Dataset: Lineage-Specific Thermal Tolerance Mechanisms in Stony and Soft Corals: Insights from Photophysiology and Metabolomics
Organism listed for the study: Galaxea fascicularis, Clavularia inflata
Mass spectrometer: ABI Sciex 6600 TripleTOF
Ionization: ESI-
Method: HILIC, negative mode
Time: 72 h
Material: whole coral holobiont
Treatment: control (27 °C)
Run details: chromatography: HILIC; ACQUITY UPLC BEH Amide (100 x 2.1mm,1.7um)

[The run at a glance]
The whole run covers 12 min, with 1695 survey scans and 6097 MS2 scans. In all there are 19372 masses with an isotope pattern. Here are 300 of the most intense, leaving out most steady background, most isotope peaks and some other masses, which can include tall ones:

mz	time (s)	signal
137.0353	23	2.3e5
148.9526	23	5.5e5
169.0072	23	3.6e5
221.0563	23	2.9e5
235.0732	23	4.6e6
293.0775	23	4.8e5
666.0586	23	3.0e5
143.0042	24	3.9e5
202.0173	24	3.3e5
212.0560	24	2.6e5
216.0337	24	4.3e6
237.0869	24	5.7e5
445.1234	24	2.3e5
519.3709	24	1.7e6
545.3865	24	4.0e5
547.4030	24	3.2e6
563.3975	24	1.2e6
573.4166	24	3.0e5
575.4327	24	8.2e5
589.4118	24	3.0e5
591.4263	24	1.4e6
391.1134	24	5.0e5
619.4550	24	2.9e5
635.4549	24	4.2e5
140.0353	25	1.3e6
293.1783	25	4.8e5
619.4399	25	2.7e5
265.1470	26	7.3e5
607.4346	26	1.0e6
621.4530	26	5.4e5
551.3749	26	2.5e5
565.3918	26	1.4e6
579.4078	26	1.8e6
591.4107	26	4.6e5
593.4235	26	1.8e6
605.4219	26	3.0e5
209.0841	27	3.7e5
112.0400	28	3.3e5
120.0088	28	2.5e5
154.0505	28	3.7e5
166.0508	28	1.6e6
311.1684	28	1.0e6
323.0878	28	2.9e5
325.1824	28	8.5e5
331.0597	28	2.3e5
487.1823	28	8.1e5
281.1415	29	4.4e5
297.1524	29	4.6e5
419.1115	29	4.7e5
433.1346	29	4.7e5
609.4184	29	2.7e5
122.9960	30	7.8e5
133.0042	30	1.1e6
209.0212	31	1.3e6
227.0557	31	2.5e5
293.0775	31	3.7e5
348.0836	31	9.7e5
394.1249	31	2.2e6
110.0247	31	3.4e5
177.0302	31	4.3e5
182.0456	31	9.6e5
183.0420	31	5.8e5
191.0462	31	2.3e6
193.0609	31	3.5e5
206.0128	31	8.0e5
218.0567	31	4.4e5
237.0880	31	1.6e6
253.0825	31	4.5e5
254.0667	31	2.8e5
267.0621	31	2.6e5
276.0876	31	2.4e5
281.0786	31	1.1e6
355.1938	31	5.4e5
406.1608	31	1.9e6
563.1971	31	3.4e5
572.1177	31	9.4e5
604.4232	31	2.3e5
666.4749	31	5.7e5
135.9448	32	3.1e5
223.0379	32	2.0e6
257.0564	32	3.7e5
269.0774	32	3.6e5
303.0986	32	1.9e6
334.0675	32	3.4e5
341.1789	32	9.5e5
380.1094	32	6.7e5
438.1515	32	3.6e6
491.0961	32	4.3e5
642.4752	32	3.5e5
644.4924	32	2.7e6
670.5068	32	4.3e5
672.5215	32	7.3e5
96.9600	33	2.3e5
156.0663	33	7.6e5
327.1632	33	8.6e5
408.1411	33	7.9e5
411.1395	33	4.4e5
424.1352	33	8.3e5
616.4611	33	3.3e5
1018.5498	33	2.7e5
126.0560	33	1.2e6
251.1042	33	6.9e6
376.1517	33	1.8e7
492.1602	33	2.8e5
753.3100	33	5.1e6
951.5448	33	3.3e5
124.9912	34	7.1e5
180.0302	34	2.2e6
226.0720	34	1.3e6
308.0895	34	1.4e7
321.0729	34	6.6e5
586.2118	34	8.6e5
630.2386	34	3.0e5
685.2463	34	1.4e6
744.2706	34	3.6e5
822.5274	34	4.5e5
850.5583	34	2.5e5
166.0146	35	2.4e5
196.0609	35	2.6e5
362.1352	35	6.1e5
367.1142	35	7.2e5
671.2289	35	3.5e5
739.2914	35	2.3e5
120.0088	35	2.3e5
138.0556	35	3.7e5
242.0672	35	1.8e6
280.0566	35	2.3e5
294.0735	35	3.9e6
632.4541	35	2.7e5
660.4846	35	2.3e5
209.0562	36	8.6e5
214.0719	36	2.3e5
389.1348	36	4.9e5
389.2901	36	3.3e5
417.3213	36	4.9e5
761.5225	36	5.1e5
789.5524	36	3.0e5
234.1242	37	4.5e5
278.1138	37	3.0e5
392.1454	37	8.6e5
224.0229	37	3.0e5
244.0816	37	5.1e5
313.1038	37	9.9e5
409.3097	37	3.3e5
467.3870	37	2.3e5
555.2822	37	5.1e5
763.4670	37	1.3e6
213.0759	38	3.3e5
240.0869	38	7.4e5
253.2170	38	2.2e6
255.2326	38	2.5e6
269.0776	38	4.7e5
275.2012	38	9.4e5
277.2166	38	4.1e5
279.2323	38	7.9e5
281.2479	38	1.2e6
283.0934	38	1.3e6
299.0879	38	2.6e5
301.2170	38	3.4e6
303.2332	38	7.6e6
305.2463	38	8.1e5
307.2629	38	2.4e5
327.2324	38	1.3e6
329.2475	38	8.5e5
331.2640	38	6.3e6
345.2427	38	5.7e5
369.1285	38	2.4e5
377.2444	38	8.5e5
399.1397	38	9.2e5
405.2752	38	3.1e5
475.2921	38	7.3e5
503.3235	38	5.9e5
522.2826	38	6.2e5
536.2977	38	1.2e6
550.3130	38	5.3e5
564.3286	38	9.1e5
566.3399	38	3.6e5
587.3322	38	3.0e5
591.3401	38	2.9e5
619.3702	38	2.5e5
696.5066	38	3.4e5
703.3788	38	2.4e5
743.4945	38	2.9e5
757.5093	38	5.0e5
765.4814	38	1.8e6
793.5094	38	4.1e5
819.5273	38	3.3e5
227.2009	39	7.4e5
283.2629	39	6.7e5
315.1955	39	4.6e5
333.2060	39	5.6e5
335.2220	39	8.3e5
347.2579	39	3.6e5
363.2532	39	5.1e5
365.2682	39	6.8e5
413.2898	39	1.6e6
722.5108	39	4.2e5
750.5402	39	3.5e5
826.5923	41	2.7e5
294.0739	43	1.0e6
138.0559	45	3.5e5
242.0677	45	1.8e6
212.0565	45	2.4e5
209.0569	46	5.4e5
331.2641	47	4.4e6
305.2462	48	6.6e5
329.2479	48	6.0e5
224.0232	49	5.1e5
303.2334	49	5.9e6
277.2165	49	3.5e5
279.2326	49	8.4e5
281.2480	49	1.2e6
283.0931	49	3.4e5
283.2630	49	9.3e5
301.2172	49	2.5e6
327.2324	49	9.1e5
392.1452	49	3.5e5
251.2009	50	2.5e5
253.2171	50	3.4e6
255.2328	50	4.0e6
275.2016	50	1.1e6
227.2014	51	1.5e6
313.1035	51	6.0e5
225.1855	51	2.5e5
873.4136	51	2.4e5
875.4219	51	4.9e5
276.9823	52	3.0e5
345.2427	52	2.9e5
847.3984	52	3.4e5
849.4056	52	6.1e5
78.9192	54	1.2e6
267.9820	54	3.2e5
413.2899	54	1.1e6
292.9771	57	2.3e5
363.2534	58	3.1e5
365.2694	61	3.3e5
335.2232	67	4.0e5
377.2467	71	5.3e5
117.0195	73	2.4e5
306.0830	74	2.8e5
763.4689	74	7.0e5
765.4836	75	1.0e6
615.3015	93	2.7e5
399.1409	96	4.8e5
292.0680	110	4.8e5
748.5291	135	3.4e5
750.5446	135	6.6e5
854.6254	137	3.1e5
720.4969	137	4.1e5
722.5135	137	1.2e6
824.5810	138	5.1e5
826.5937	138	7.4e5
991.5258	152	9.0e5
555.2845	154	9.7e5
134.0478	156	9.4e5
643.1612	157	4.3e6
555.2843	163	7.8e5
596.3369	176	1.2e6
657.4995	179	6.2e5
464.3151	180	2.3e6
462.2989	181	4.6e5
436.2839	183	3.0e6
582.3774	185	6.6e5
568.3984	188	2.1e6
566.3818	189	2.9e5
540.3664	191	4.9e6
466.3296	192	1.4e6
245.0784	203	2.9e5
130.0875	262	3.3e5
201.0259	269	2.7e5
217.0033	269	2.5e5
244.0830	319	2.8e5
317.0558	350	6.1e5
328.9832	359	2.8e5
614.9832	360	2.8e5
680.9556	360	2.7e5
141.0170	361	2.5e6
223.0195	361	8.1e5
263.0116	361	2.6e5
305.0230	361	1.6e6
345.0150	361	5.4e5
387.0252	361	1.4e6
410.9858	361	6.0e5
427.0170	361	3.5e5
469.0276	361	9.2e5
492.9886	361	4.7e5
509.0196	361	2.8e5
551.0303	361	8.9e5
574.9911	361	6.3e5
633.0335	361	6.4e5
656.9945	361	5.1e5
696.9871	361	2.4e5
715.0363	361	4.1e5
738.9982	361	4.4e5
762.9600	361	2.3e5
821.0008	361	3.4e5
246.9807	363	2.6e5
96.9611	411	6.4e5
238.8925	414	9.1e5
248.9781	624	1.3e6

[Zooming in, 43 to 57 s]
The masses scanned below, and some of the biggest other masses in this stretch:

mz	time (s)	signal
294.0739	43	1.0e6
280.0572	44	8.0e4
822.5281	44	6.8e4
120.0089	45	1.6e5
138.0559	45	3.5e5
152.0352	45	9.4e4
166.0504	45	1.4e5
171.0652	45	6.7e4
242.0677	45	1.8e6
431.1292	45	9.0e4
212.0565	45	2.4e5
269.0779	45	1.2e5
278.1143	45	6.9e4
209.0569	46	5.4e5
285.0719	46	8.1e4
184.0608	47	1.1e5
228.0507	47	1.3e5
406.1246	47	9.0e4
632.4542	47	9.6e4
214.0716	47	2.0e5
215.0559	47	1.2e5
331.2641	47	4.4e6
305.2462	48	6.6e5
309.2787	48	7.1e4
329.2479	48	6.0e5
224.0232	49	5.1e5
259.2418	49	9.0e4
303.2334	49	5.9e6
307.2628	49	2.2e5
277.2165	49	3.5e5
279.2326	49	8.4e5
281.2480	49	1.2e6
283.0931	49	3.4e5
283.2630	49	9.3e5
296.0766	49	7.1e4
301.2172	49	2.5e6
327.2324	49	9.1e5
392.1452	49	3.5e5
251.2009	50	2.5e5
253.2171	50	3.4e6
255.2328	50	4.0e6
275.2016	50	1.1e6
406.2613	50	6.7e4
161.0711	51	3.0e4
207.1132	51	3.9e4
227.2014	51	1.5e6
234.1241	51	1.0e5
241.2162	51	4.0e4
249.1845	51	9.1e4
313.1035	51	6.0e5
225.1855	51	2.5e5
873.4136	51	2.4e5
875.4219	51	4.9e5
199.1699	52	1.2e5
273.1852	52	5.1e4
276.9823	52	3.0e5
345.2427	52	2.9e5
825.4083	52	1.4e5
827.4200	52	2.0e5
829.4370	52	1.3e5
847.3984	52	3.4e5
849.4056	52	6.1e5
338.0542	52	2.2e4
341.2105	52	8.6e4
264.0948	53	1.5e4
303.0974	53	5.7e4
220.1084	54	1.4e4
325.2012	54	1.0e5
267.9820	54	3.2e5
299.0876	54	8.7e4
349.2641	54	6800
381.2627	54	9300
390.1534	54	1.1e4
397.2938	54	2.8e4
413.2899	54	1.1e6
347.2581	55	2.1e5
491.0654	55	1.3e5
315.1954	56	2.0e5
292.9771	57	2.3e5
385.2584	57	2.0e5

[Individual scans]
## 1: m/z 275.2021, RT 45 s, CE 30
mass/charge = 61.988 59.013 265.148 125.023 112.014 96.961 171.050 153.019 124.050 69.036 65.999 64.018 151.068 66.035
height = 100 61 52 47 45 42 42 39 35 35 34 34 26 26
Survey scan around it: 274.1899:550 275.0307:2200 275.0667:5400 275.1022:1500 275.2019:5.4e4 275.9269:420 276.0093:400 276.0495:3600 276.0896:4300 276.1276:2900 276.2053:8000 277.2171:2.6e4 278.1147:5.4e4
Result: Tentative composition C18H27O2-. A better scan would help confirm this. Some main peaks are unassigned, so the spectrum may be mixed.

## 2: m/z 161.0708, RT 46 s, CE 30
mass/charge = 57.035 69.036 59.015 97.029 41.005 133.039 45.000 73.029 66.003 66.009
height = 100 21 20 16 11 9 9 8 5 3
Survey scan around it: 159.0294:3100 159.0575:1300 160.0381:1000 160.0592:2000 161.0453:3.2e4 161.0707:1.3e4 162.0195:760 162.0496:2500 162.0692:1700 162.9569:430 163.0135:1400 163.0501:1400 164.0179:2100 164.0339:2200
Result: Likely formula C9H10N2O ([M-H]-, ion C9H9N2O-). A better scan would help confirm this. Estimated probability 0.90. The spectrum may be mixed.
Peak assignments: 41.005 C2HO- | 57.035 C3H5O- | 69.036 C4H5O- (C5H4N2 lost) | 133.039 C7H5N2O- (C2H4 lost)

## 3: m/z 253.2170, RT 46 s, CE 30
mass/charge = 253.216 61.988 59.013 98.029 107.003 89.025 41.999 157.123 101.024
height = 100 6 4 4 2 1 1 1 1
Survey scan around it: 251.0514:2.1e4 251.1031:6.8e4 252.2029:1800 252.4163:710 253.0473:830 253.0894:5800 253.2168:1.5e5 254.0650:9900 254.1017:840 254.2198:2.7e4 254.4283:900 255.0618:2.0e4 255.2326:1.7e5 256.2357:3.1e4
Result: Tentative composition C16H29O2-. A better scan would help confirm this.

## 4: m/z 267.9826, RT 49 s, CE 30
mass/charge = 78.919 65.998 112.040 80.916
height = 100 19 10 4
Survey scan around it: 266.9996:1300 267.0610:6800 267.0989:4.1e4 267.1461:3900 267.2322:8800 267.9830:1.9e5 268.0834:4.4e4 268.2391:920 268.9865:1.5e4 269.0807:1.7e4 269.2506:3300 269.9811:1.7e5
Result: Reads as inorganic or metal-containing ion. Estimated probability 0.80.

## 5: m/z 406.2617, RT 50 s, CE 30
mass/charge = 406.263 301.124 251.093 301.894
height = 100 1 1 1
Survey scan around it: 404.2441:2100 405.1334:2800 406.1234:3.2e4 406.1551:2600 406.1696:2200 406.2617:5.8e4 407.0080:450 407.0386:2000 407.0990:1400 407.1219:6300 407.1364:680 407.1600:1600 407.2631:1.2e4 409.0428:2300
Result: The ion is C20H40NO5S-. A better scan would help confirm this.

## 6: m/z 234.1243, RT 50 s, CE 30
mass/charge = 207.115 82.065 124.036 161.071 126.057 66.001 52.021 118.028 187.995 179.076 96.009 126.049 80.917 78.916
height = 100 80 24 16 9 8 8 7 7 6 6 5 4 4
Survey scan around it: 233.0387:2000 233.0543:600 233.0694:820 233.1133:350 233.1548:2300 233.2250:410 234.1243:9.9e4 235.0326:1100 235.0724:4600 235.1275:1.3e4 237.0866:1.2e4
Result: Ion C12H16N3O2-; neutral C12H17N3O2, RDBE 6; structure open.
Peak assignments: 52.021 C3H2N- | 82.065 C5H8N- | 96.009 C4H2NO2- | 118.028 C7H4NO- | 126.057 C6H8NO2- | 161.071 C9H9N2O- (C3H7NO lost) | 207.115 C11H15N2O2- (HCN lost)

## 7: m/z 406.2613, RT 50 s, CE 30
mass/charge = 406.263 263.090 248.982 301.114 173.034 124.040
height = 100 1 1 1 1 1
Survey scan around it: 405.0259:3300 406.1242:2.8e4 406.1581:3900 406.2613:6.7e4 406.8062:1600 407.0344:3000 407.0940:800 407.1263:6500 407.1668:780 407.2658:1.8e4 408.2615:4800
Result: The ion is C20H40NO5S-. A better scan would help confirm this.

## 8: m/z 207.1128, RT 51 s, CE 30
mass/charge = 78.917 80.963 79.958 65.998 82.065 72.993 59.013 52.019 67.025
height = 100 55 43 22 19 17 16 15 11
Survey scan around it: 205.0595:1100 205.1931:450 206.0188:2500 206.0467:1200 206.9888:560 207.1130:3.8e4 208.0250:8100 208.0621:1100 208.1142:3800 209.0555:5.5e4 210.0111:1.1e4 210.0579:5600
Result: Appears at about the same time as scan 6, which has this ion among its fragments, so it may be a piece broken off in the ion source. From this scan alone: Small ions: 59.013 C2H3O2-, 52.019 C3H2N-.

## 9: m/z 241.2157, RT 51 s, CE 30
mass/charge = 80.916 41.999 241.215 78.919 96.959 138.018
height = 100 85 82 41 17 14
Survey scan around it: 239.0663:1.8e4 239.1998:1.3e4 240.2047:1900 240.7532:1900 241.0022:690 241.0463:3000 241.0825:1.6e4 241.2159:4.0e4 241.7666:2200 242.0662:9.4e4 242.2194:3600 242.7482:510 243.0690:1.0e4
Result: The ion is C15H29O2-. A better scan would help confirm this. Some main peaks are unassigned, so the spectrum may be mixed.

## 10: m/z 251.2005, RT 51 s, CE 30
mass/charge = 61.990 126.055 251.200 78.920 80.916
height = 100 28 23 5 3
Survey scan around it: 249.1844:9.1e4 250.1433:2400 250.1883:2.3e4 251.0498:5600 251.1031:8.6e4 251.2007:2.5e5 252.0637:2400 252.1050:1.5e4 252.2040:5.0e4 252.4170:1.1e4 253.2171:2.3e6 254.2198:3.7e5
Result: Tentative composition C16H27O2-. A better scan would help confirm this. Some main peaks are unassigned, so the spectrum may be mixed.

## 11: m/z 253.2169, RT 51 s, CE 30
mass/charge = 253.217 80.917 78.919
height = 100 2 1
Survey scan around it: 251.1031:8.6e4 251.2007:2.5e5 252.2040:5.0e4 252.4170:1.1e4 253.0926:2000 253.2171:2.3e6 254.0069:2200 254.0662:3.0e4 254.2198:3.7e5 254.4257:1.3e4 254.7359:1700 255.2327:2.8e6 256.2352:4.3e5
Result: Tentative composition C16H29O2-.

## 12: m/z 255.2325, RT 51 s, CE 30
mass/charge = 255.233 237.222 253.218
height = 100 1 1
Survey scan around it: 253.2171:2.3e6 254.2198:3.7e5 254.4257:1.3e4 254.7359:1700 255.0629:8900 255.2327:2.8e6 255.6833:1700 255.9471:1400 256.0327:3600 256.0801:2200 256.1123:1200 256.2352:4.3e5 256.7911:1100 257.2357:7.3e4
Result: The ion is C16H31O2-. A better scan would help confirm this. Estimated probability 0.95.
Chance of each structure for C16H32O2 [M-H]-: 12,13-dimethyltetradecanoic acid, CC(C)C(C)CCCCCCCCCCC(=O)O 22% | 3,13-dimethyltetradecanoic acid, CC(C)CCCCCCCCCC(C)CC(=O)O 4% | something else 74%
Peak assignments: 237.222 C16H29O- (H2O lost) | 255.233 C16H31O2- precursor

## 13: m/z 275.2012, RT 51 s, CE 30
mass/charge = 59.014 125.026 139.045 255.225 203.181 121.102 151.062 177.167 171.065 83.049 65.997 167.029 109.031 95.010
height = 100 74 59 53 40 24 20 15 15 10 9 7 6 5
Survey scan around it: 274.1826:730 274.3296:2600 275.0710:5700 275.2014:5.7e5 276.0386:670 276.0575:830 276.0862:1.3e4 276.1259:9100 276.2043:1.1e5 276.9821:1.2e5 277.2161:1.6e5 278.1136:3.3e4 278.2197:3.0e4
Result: Tentative composition C18H27O2-.

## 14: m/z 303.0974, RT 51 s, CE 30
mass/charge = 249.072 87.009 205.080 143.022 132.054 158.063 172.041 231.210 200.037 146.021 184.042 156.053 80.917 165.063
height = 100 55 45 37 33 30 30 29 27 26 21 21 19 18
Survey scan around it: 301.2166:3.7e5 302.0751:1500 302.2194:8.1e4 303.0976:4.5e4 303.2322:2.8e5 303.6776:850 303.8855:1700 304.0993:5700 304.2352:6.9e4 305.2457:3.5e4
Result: Small ions: 87.009 C3H3O3-. The spectrum may be mixed.

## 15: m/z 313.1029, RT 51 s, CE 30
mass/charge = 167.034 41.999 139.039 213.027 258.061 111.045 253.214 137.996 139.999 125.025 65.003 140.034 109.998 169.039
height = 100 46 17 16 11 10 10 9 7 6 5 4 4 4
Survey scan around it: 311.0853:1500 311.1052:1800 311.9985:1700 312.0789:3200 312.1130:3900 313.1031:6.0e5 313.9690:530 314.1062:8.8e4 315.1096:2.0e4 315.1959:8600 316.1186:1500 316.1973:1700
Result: Tentative composition C13H17N2O7-. Estimated probability 0.69.
Peak assignments: 41.999 CNO- | 65.003 C4HO- | 111.045 C6H7O2- | 125.025 C6H5O3- | 139.039 C7H7O3- | 140.034 C6H6NO3- | 167.034 C8H7O4- | 258.061 C10H12NO7- (C3H5N lost)

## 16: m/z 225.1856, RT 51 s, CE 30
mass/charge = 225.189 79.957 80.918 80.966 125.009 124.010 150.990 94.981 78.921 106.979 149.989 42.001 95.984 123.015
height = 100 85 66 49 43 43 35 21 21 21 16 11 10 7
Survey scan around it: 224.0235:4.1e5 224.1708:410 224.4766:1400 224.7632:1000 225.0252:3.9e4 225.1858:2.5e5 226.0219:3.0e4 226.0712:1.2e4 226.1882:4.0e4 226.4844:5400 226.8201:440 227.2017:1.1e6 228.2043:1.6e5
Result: Tentative composition C14H25O2-. Some main peaks are unassigned, so the spectrum may be mixed.

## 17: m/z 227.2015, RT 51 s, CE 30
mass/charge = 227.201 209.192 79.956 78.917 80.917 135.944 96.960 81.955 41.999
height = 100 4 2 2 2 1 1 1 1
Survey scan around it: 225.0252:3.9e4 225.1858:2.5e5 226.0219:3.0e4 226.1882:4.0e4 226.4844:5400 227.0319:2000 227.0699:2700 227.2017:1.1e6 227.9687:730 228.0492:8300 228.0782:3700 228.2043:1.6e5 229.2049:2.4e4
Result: Tentative composition C14H27O2-.

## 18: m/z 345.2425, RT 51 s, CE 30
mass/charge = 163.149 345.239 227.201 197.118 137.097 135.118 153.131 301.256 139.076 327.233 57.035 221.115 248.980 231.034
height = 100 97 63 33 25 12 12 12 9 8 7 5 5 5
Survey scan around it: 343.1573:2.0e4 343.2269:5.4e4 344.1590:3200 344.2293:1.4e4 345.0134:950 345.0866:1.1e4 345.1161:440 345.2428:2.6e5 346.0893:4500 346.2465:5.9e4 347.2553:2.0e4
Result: Likely formula C22H34O3 ([M-H]-, ion C22H33O3-). Estimated probability 0.76.
Peak assignments: 57.035 C3H5O- | 135.118 C10H15- | 137.097 C9H13O- | 139.076 C8H11O2- | 163.149 C12H19- | 197.118 C11H17O3- | 227.201 C14H27O2- | 301.256 C21H33O- (CO2 lost) | 327.233 C22H31O2- (H2O lost) | 345.239 C22H33O3- precursor

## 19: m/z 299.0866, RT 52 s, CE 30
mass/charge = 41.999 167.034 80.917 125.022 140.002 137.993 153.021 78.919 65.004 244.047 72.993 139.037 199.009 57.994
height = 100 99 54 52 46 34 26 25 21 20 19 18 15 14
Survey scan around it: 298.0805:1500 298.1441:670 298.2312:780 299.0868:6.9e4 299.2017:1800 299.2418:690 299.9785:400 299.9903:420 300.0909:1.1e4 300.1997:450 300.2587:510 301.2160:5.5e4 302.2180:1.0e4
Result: Small ions: 72.993 C2HO3-.

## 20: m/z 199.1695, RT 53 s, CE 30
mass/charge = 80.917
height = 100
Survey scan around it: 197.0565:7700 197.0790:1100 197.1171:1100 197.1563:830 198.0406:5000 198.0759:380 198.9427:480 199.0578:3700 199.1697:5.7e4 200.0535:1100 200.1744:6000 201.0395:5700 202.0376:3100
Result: Tentative composition C12H23O2-. A better scan would help confirm this. Some main peaks are unassigned, so the spectrum may be mixed.

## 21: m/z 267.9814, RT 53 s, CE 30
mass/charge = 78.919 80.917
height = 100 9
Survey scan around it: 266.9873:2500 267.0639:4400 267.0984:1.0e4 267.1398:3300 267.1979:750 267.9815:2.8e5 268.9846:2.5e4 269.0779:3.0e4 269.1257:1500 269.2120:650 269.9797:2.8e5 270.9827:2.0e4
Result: Reads as inorganic or metal-containing ion. Estimated probability 0.80.

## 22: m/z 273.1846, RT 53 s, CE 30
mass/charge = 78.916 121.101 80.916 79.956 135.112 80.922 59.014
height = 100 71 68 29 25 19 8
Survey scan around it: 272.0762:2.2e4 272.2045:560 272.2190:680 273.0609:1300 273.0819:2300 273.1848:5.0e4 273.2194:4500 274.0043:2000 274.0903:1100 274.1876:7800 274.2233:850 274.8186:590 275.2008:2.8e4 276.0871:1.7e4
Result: The ion is C18H25O2-. Another ion of the same compound would help confirm this. Some main peaks are unassigned, so the spectrum may be mixed.

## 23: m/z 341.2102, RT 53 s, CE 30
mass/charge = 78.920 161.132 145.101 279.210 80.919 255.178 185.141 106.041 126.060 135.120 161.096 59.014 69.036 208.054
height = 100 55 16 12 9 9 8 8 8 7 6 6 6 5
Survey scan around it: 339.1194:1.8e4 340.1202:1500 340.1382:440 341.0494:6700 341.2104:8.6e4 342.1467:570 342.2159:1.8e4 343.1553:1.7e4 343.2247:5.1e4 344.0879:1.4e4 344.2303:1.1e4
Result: Tentative composition C22H29O3-.

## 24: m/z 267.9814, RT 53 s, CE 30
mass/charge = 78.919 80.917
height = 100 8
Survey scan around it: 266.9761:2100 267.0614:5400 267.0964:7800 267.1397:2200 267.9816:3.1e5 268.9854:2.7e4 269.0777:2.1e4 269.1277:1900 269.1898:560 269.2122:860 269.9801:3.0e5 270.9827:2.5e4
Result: Reads as inorganic or metal-containing ion. Estimated probability 0.80.

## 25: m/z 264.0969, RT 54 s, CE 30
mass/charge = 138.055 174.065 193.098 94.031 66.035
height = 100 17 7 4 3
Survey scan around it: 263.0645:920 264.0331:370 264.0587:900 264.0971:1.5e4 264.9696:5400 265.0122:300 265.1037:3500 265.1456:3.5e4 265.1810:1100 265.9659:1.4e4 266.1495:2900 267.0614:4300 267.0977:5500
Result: Tentative formulas, best first: C12H14N3O4-, score 0.45.

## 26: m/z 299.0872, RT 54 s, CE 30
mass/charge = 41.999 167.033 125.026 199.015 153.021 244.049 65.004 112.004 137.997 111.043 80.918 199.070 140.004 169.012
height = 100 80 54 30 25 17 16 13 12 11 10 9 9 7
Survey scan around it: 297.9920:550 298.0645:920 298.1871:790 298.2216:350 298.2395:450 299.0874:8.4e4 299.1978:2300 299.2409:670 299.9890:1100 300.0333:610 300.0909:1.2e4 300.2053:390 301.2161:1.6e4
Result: Tentative formulas, best first: C12H15N2O7-, score 0.69. If right, neutral C12H16N2O7, [M-H]-. Assuming C12H15N2O7-: assigned product ions: 169.012 C7H5O5-, 167.033 C3H7N2O6-, 125.026 C6H5O3-, 112.004 C4H2NO3-, 65.004 C4HO-, 41.999 CNO-.

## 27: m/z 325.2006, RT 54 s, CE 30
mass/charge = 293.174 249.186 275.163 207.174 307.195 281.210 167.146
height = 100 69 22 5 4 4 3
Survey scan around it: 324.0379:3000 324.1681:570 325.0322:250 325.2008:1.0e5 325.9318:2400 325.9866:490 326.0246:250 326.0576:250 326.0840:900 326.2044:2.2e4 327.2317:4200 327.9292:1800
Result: The ion is C18H29O5-. Estimated probability 1.00.
Peak assignments: 207.174 C14H23O- | 249.186 C16H25O2- (C2H4O3 lost) | 275.163 C17H23O3- | 293.174 C17H25O4- (CH4O lost)

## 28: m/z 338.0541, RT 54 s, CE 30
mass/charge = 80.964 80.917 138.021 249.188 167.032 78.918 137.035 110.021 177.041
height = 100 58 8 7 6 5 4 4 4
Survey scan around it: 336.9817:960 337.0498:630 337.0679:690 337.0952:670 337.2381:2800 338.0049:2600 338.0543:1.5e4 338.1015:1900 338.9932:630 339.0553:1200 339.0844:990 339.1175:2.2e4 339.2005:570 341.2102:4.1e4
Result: Reads as inorganic or metal-containing ion. Estimated probability 0.80.

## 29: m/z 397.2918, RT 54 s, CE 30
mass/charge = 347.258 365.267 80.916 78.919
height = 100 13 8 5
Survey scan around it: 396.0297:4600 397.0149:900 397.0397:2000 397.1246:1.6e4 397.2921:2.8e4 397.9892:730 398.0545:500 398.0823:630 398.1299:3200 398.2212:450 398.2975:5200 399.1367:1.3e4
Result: Precursor loses CH4O to 365.267. Tentative formulas, best first: C23H41O5-, score 0.44.

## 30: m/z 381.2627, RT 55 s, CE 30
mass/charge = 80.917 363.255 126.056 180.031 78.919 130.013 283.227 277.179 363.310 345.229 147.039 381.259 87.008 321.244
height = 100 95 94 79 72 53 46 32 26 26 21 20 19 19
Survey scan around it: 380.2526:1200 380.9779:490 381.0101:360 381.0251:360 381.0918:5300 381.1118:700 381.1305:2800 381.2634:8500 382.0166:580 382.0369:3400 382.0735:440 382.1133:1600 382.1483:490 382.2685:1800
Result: Tentative composition C22H37O5-. Some main peaks are unassigned, so the spectrum may be mixed. The spectrum may be mixed.

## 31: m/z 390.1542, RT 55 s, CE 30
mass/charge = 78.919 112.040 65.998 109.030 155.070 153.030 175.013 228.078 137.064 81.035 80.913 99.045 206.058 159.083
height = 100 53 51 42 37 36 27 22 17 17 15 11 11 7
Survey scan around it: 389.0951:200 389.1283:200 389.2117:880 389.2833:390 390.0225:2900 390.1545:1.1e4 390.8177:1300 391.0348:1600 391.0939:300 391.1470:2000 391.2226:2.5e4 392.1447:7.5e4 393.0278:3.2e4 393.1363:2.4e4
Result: Tentative composition C20H24NO7-. Estimated probability 0.70.
Peak assignments: 65.998 C3NO- | 81.035 C5H5O- | 99.045 C5H7O2- | 109.030 C6H5O2- | 112.040 C5H6NO2- | 155.070 C8H11O3- | 159.083 C11H11O-

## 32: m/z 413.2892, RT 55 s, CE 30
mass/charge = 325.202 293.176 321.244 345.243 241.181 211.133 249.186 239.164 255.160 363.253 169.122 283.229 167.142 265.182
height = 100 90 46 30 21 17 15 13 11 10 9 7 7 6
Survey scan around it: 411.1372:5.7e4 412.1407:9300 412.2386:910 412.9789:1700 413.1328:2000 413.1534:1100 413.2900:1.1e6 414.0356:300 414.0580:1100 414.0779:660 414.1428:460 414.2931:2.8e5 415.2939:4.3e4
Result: Tentative composition C23H41O6-. Estimated probability 0.59.
Peak assignments: 167.142 C11H19O- | 169.122 C10H17O2- | 211.133 C12H19O3- | 239.164 C14H23O3- | 241.181 C14H25O3- | 249.186 C16H25O2- | 255.160 C14H23O4- | 265.182 C16H25O3- | 283.229 C17H31O3- | 321.244 C20H33O3- (C3H8O3 lost) | 325.202 C18H29O5- (C5H12O lost) | 345.243 C22H33O3- | 363.253 C22H35O4-

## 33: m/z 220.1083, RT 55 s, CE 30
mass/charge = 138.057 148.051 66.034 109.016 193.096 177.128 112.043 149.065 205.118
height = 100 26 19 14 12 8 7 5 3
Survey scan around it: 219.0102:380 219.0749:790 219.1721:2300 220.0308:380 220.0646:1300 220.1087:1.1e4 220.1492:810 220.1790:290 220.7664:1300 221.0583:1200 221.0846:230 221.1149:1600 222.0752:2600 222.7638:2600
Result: C11H14N3O2- fits the precursor's mass; [M-H]- of C11H15N3O2. Structure not assigned.
Peak assignments: 66.034 C4H4N- | 138.057 C7H8NO2- (C4H6N2 lost) | 148.051 C7H6N3O- (C4H8O lost) | 193.096 C10H13N2O2- (HCN lost)

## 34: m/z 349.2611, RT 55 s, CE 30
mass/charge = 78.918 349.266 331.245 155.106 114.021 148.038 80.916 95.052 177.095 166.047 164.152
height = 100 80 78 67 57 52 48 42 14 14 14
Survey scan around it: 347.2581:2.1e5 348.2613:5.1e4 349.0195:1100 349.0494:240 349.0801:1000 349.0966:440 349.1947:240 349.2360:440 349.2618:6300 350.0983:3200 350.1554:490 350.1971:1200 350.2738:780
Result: Small ions: 114.021 C4H4NO3-, 95.052 C6H7O-.

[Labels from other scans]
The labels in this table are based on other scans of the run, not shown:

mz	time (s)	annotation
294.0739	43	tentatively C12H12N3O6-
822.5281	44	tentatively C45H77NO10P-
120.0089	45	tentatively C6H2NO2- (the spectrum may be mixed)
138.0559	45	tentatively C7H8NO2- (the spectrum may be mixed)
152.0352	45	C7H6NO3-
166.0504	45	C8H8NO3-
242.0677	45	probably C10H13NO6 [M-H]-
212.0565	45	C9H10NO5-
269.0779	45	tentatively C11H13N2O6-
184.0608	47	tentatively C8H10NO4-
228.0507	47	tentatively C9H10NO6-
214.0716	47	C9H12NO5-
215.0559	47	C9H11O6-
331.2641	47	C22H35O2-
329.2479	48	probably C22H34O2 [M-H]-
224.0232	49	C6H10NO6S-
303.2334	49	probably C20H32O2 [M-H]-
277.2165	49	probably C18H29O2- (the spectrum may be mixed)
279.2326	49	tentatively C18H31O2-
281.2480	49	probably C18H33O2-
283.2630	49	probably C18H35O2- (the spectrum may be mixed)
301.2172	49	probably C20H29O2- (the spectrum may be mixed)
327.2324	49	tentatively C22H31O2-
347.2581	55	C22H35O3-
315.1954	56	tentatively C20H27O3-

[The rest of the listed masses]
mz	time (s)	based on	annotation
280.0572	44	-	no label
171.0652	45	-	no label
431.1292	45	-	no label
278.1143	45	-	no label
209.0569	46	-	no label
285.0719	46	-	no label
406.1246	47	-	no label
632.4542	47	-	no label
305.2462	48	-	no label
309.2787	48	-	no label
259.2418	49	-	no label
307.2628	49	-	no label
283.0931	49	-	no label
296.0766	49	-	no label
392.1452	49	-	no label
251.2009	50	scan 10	tentatively C16H27O2- (the spectrum may be mixed)
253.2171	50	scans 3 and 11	tentatively C16H29O2-
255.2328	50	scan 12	probably C16H31O2-
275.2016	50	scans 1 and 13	tentatively C18H27O2- (the spectrum may be mixed)
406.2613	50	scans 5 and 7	probably C20H40NO5S-
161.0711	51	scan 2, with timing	C9H9N2O-, probably an in-source fragment of the molecule that gives 234.1241 (C12H16N3O2-)
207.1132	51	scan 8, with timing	probably an in-source fragment of the molecule that gives 234.1241 (C12H16N3O2-)
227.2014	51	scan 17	tentatively C14H27O2-
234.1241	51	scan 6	C12H16N3O2-
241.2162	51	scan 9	probably C15H29O2- (the spectrum may be mixed)
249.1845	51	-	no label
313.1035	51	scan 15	tentatively C13H17N2O7-
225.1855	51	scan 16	tentatively C14H25O2- (the spectrum may be mixed)
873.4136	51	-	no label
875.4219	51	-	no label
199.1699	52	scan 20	tentatively C12H23O2- (the spectrum may be mixed)
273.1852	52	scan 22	probably C18H25O2- (the spectrum may be mixed)
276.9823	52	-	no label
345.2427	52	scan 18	probably C22H34O3 [M-H]-
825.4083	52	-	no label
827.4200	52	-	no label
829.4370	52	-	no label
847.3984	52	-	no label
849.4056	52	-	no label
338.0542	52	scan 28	probably an inorganic or metal-containing ion
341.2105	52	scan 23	tentatively C22H29O3-
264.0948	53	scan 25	no label
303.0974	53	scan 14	no label
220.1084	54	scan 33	probably C11H15N3O2 [M-H]-
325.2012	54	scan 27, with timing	C18H29O5-, probably an in-source fragment of the molecule that gives 413.2899 (tentatively C23H41O6-)
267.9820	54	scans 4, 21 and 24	probably an inorganic or metal-containing ion
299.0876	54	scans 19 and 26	no label
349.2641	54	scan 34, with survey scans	probably an isotope peak of 347.2581
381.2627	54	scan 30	tentatively C22H37O5- (the spectrum may be mixed)
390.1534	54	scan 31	tentatively C20H24NO7-
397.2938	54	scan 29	no label
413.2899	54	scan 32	tentatively C23H41O6-
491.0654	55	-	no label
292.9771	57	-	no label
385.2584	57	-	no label